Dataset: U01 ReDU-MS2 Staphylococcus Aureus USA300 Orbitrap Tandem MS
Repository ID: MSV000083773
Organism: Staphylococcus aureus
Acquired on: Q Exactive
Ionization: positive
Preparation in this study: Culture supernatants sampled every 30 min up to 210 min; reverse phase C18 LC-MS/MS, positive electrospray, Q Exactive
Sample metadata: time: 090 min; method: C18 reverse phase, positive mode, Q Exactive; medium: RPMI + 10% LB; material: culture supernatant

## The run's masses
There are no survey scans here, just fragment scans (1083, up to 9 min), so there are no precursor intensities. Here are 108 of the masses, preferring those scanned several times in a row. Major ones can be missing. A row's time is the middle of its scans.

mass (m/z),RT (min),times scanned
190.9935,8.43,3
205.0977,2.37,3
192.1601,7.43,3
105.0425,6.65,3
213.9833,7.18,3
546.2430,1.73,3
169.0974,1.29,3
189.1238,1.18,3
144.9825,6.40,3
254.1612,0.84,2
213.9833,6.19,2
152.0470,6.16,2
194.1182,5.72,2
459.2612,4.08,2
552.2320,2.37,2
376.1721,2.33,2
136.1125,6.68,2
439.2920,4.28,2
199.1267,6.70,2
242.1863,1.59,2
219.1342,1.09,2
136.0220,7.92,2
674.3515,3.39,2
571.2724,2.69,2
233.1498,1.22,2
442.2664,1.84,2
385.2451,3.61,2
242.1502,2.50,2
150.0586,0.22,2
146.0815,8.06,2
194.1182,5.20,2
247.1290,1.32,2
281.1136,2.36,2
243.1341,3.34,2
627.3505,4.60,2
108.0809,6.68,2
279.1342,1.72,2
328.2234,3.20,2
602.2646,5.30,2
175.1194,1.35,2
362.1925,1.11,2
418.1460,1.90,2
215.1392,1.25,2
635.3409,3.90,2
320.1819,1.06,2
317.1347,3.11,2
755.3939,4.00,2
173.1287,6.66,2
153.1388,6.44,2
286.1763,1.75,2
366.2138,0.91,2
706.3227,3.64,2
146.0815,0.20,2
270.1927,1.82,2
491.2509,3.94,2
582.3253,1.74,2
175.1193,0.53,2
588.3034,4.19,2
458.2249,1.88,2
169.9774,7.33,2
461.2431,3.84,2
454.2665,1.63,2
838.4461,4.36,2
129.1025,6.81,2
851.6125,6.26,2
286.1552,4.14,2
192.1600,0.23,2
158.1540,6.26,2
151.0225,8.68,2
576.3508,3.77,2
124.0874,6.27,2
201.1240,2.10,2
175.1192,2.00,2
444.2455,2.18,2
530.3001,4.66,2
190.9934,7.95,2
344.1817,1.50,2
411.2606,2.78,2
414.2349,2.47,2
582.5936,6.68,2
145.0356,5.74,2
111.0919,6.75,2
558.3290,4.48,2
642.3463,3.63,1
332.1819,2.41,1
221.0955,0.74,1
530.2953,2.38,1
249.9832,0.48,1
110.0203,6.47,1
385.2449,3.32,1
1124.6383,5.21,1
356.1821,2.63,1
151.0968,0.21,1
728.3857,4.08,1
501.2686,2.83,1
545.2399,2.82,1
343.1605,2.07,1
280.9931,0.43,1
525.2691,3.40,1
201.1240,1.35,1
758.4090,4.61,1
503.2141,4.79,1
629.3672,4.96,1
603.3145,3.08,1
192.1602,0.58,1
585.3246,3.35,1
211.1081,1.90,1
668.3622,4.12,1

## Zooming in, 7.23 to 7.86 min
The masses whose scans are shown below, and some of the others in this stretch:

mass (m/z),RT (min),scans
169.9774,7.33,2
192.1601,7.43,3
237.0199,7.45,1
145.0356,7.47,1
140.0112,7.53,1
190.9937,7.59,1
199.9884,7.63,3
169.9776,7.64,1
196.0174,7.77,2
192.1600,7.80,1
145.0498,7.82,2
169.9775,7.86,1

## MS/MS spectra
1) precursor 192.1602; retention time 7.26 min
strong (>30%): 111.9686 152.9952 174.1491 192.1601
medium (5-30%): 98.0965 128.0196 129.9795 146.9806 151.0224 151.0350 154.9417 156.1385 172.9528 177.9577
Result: C9H22NO3+; most likely C9H21NO3 as [M+H]+. No structure assigned.

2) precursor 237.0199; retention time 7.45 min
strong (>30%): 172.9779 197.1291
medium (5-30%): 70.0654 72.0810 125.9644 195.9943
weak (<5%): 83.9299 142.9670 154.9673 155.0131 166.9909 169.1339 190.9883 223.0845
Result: Likely metal adduct ion. Confidence 0.66.

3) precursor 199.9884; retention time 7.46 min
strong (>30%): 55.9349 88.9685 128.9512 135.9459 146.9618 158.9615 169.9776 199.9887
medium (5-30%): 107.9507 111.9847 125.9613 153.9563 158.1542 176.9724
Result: Likely inorganic or metal-containing ion. Confidence 0.80.

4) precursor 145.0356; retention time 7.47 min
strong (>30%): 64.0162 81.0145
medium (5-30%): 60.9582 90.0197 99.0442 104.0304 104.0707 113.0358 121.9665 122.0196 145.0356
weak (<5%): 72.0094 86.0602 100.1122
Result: By mass alone: 99.0442 C5H7O2+.

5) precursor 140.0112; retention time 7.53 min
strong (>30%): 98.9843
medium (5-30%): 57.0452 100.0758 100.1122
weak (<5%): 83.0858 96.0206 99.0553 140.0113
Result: Ion formula probably C2H7NO4P+. The call may need more than this one scan. Confidence 0.62.
Peaks: 98.9843: H4O4P+ loss of C2H3N | 140.0113: C2H7NO4P+ precursor

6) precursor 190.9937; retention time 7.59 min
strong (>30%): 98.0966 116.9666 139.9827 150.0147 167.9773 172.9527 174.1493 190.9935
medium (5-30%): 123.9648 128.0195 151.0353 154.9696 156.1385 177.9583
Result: Likely inorganic or metal-containing ion. Confidence 0.80.

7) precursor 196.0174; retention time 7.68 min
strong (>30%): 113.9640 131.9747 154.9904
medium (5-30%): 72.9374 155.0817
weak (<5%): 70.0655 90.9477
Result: Likely inorganic or metal-containing ion. Confidence 0.80.

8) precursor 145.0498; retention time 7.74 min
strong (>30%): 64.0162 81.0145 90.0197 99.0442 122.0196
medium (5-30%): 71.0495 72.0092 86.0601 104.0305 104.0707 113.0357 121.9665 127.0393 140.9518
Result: Composition C6H9O4+; not identified further. Some main peaks are unassigned, so the spectrum may be mixed.

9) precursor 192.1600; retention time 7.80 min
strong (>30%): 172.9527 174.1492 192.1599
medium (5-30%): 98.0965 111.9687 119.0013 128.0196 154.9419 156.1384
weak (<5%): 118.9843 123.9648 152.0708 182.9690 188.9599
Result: C9H22NO3+; most likely C9H21NO3 as [M+H]+. No structure assigned.

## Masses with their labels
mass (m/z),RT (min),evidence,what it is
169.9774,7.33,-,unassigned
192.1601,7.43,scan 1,probably C9H21NO3 [M+H]+
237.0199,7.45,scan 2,probably a metal adduct ion
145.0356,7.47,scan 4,unassigned
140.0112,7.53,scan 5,tentatively C2H7NO4P+
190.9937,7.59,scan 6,probably an inorganic or metal-containing ion
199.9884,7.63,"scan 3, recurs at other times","probably an inorganic or metal-containing ion (perhaps background, or a peak's tail)"
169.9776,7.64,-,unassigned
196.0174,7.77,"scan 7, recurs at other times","probably an inorganic or metal-containing ion (perhaps background, or a peak's tail)"
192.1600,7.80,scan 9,probably C9H21NO3 [M+H]+
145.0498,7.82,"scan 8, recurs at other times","probably C6H9O4+ (the spectrum may be mixed) (perhaps background, or a peak's tail)"
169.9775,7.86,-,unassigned